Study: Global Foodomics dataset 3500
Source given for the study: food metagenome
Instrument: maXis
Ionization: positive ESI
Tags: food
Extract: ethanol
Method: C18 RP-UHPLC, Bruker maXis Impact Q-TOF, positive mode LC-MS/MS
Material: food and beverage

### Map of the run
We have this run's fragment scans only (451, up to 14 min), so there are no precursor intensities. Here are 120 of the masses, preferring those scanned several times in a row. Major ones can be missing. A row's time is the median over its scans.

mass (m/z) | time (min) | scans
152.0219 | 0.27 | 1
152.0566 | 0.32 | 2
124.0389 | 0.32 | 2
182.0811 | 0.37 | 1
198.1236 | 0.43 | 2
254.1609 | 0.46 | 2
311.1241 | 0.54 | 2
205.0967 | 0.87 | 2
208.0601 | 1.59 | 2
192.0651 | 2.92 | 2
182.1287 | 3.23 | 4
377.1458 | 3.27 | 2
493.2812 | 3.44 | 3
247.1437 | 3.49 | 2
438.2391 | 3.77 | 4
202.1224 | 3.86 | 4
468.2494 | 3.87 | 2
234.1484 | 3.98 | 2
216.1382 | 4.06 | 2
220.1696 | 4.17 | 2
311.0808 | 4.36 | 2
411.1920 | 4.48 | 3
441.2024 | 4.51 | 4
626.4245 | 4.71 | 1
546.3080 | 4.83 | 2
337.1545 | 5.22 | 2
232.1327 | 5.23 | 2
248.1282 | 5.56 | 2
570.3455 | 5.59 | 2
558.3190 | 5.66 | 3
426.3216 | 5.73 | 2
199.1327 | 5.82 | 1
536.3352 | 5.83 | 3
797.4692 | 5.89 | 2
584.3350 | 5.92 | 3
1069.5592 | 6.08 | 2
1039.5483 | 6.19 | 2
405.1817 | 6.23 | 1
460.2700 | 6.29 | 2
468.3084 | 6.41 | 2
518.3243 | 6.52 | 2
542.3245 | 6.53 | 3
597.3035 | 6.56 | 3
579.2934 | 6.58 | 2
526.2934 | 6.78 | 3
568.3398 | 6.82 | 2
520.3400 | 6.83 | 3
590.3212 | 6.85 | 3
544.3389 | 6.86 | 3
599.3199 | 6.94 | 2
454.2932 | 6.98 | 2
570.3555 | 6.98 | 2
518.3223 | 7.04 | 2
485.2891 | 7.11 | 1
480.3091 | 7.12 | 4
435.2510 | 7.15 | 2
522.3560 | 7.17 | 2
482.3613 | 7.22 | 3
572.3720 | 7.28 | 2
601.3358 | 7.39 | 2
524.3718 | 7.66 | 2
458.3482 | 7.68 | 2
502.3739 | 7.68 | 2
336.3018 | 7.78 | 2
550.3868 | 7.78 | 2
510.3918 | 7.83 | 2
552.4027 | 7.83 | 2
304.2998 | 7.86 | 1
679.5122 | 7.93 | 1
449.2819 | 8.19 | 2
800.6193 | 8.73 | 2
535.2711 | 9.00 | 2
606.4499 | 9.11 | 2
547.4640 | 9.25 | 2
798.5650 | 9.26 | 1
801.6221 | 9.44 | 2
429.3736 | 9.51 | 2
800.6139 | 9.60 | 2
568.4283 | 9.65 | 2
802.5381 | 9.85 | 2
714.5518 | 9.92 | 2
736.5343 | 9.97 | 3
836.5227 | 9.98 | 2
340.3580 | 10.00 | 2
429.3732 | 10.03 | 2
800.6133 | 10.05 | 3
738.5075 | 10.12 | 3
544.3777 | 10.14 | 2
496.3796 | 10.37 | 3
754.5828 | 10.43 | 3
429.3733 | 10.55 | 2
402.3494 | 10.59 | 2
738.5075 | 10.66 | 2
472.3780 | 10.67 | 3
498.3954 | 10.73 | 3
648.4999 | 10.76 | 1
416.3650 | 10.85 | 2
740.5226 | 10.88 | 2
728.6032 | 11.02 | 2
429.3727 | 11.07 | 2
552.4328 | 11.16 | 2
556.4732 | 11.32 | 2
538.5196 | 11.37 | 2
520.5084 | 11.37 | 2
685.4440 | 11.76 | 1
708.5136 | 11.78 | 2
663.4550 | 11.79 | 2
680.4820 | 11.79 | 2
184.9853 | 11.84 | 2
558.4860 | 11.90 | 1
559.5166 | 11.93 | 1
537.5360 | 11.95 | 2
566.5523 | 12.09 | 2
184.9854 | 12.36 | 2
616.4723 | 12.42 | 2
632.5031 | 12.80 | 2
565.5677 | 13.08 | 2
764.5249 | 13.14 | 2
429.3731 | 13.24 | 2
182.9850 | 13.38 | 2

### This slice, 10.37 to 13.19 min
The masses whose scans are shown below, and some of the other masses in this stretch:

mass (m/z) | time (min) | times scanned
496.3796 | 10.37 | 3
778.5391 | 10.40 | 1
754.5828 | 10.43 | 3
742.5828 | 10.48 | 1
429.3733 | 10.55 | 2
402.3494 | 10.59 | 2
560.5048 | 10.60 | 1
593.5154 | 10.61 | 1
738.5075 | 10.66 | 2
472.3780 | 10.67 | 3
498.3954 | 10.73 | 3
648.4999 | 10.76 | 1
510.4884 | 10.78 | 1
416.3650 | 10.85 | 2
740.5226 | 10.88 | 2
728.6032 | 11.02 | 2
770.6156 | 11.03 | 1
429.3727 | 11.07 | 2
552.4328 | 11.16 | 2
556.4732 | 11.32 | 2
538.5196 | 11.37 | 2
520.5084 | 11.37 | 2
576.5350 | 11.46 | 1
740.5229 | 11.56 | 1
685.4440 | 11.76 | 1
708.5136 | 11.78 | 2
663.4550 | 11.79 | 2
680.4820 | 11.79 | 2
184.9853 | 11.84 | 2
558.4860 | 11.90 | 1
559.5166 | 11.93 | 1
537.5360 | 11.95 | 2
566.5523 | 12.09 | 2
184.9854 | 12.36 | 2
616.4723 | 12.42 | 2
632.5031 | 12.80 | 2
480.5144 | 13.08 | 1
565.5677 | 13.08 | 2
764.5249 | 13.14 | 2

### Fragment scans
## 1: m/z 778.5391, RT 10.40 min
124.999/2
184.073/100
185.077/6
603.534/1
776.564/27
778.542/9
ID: Fragments are those of a phosphatidylcholine. Mass fits PC 36:6, C44H76NO8P, as [M+H]+.
Annotated peaks:
  m/z 778.542 C44H77NO8P+ (precursor)
  m/z 184.073 C5H15NO4P+

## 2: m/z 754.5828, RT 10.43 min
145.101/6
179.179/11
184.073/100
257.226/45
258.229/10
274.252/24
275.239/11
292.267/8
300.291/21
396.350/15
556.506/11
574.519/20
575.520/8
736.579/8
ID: Mass differences fit C6H12O6 to 574.519. Low-mass fragments fit 145.101 C11H13+. No formula scored well. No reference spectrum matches.

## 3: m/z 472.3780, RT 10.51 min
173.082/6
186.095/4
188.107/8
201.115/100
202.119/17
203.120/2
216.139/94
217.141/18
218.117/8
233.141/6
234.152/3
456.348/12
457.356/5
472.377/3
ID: Best ion formula, uncertain: C30H50NO3+. (p = 0.71).
Annotated peaks:
  m/z 472.377 C30H50NO3+ (precursor)
  m/z 456.348 C29H46NO3+
  m/z 218.117 C13H16NO2+
  m/z 216.139 C14H18NO+
  m/z 201.115 C13H15NO+•
  m/z 188.107 C12H14NO+

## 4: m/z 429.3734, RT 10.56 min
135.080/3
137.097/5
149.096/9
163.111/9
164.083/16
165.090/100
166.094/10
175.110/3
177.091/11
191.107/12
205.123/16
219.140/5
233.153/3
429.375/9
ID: Ion C29H49O2+, likely [M+H]+ of C29H48O2; structure open. (p = 0.74). Likely class: Prenol lipids.
Annotated peaks:
  m/z 429.375 C29H49O2+ (precursor)
  m/z 205.123 C13H17O2+
  m/z 191.107 C12H15O2+
  m/z 177.091 C11H13O2+
  m/z 165.090 C10H13O2+
  m/z 164.083 C10H12O2+•
  m/z 163.111 C11H15O+
  m/z 149.096 C10H13O+

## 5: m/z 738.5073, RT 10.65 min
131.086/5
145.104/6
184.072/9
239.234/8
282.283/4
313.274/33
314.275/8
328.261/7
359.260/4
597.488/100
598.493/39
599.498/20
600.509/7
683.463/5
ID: The ion is C41H73NO8P+. (p = 1.00).
Annotated peaks:
  m/z 683.463 C38H68O8P+
  m/z 597.488 C39H65O4+
  m/z 313.274 C19H37O3+
  m/z 131.086 C10H11+

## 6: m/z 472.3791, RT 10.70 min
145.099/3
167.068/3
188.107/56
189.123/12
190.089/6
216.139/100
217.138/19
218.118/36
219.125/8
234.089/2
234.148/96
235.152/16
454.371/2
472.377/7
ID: Best ion formula, uncertain: C30H50NO3+. (p = 0.70).
Annotated peaks:
  m/z 472.377 C30H50NO3+ (precursor)
  m/z 234.148 C14H20NO2+
  m/z 218.118 C13H16NO2+
  m/z 216.139 C14H18NO+
  m/z 188.107 C12H14NO+

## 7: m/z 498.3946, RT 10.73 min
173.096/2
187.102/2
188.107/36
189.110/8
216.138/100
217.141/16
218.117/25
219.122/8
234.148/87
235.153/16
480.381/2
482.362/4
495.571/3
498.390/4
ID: Best ion formula, uncertain: C32H52NO3+. (p = 0.59).
Annotated peaks:
  m/z 498.390 C32H52NO3+ (precursor)
  m/z 482.362 C31H48NO3+
  m/z 234.148 C14H20NO2+
  m/z 218.117 C13H16NO2+
  m/z 216.138 C14H18NO+
  m/z 188.107 C12H14NO+

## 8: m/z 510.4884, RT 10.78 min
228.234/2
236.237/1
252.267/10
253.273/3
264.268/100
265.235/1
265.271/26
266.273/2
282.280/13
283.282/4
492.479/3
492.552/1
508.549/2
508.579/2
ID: The fragments point to ceramide: Cer 18:1;O2/14:0, C32H63NO3, [M+H]+.
Annotated peaks:
  m/z 264.268 C18H34N+
  m/z 252.267 C17H34N+

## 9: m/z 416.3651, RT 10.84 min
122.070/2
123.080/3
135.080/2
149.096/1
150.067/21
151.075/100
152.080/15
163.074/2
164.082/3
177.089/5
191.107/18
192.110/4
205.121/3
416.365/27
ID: Candidate ion formulas, none certain: C24H51NO2P+ 0.15. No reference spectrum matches.

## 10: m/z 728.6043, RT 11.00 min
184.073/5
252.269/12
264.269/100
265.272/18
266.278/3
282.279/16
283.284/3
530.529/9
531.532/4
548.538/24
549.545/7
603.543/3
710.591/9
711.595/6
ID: Lipid: HexCer 18:1;O2/18:0 (C42H81NO8, [M+H]+).
Annotated peaks:
  m/z 710.591 C42H80NO7+
  m/z 548.538 C36H70NO2+
  m/z 530.529 C36H68NO+
  m/z 282.279 C18H36NO+
  m/z 264.269 C18H34N+

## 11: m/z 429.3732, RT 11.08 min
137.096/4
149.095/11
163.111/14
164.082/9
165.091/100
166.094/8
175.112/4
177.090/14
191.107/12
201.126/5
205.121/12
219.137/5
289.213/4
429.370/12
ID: Ion C29H49O2+, likely [M+H]+ of C29H48O2; structure open. (p = 0.73). Likely class: Prenol lipids.
Annotated peaks:
  m/z 429.370 C29H49O2+ (precursor)
  m/z 219.137 C14H19O2+
  m/z 205.121 C13H17O2+
  m/z 201.126 C14H17O+
  m/z 191.107 C12H15O2+
  m/z 177.090 C11H13O2+
  m/z 175.112 C12H15O+
  m/z 165.091 C10H13O2+
  m/z 163.111 C11H15O+
  m/z 149.095 C10H13O+
  m/z 137.096 C9H13O+

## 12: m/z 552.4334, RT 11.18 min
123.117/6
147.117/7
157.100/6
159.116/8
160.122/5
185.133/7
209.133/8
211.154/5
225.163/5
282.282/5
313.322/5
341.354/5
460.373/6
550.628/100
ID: Low-mass fragments fit 147.117 C11H15+, 123.117 C9H15+. No formula scored well. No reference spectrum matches.

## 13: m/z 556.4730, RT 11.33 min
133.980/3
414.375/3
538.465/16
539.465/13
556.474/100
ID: The ion is C36H62NO3+. This scan alone may not settle the call.

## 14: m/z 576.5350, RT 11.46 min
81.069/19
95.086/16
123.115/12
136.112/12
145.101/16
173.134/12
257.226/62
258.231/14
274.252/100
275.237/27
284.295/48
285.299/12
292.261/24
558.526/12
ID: Ion C37H70NO3+, likely [M+H]+ of C37H69NO3; structure open. (p = 0.94). Likely class: Sphingolipids.
Annotated peaks:
  m/z 284.295 C18H38NO+
  m/z 275.237 C19H31O+
  m/z 274.252 C19H32N+
  m/z 257.226 C19H29+
  m/z 145.101 C11H13+
  m/z 136.112 C9H14N+
  m/z 81.069 C6H9+

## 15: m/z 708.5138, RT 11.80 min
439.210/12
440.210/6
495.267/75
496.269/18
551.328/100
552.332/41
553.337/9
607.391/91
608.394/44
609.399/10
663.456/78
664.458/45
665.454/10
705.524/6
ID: Mass differences fit C2H7N to 663.456. Candidate ion formulas, none certain: C51H66NO+ 0.13. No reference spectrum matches.

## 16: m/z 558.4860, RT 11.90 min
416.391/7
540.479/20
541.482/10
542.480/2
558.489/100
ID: The ion is C36H64NO3+. (p = 0.98).
Annotated peaks:
  m/z 558.489 C36H64NO3+ (precursor)
  m/z 540.479 C36H62NO2+

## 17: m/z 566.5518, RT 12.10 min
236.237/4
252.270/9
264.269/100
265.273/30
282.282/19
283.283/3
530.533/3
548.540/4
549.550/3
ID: C36H71NO3, seen as [M+H]+: Cer 18:1;O2/18:0.
Annotated peaks:
  m/z 548.540 C36H70NO2+
  m/z 264.269 C18H34N+

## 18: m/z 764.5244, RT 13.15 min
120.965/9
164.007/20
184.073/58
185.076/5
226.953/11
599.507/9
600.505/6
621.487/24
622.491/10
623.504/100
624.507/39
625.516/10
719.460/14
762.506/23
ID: The ion is C43H75NO8P+. (p = 0.99). Likely class: Glycerophospholipids.
Annotated peaks:
  m/z 719.460 C41H68O8P+
  m/z 625.516 C41H69O4+
  m/z 623.504 C41H67O4+
  m/z 184.073 C5H15NO4P+

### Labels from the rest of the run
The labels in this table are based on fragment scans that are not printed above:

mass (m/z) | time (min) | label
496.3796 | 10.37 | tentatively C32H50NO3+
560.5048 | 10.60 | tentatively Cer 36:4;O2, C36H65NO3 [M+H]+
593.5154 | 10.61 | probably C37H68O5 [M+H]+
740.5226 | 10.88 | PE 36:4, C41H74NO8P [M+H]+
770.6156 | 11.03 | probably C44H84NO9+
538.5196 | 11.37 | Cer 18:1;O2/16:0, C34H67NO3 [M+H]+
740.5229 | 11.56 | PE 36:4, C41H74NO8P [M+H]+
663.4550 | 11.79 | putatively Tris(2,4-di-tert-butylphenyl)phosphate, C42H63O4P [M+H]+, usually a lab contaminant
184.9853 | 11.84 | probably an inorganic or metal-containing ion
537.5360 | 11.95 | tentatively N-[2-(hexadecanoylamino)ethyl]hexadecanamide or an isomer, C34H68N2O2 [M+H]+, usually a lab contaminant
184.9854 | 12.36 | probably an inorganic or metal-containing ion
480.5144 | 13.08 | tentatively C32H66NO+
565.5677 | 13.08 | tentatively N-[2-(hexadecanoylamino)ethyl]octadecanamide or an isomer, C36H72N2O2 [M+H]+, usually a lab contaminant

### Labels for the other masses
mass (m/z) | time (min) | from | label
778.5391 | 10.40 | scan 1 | PC 36:6, C44H76NO8P [M+H]+
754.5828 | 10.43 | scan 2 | unlabelled
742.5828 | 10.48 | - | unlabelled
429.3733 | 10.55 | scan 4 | probably C29H48O2 [M+H]+
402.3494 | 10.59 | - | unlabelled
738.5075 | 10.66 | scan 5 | C41H73NO8P+
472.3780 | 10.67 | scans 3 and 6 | tentatively C30H50NO3+
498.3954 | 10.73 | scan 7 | tentatively C32H52NO3+
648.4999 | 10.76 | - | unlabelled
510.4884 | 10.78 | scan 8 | Cer 18:1;O2/14:0, C32H63NO3 [M+H]+
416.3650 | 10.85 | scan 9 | unlabelled
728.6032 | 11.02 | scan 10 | HexCer 18:1;O2/18:0, C42H81NO8 [M+H]+
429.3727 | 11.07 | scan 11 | probably C29H48O2 [M+H]+
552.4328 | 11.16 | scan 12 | unlabelled
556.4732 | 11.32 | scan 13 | probably C36H62NO3+
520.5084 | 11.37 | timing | probably [M+H-H2O]+ of the molecule that gives 538.5196 (Cer 18:1;O2/16:0)
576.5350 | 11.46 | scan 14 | probably C37H69NO3 [M+H]+
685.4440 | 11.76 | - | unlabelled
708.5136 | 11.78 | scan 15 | unlabelled
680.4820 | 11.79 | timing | probably [M+NH4]+ of the molecule that gives 663.4550 (putatively Tris(2,4-di-tert-butylphenyl)phosphate), usually a lab contaminant
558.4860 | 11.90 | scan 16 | C36H64NO3+
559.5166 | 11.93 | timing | probably [M+Na]+ of the molecule that gives 537.5360 (tentatively N-[2-(hexadecanoylamino)ethyl]hexadecanamide or an isomer), usually a lab contaminant
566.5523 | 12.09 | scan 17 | putatively Cer 18:1;O2/18:0, C36H71NO3 [M+H]+
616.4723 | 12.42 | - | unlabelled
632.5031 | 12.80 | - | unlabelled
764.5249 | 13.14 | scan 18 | C43H75NO8P+

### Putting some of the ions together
- At 11.37 min, 2 masses probably come from one molecule, Cer 18:1;O2/16:0 (C34H67NO3): 538.5196 [M+H]+ and 520.5084 [M+H-H2O]+.
- At 11.79 min, 2 masses probably come from one molecule, putatively Tris(2,4-di-tert-butylphenyl)phosphate (C42H63O4P), usually a lab contaminant: 663.4550 [M+H]+ and 680.4820 [M+NH4]+.
- At 11.95 min, 2 masses probably come from one molecule, tentatively N-[2-(hexadecanoylamino)ethyl]hexadecanamide or an isomer (C34H68N2O2), usually a lab contaminant: 537.5360 [M+H]+ and 559.5166 [M+Na]+.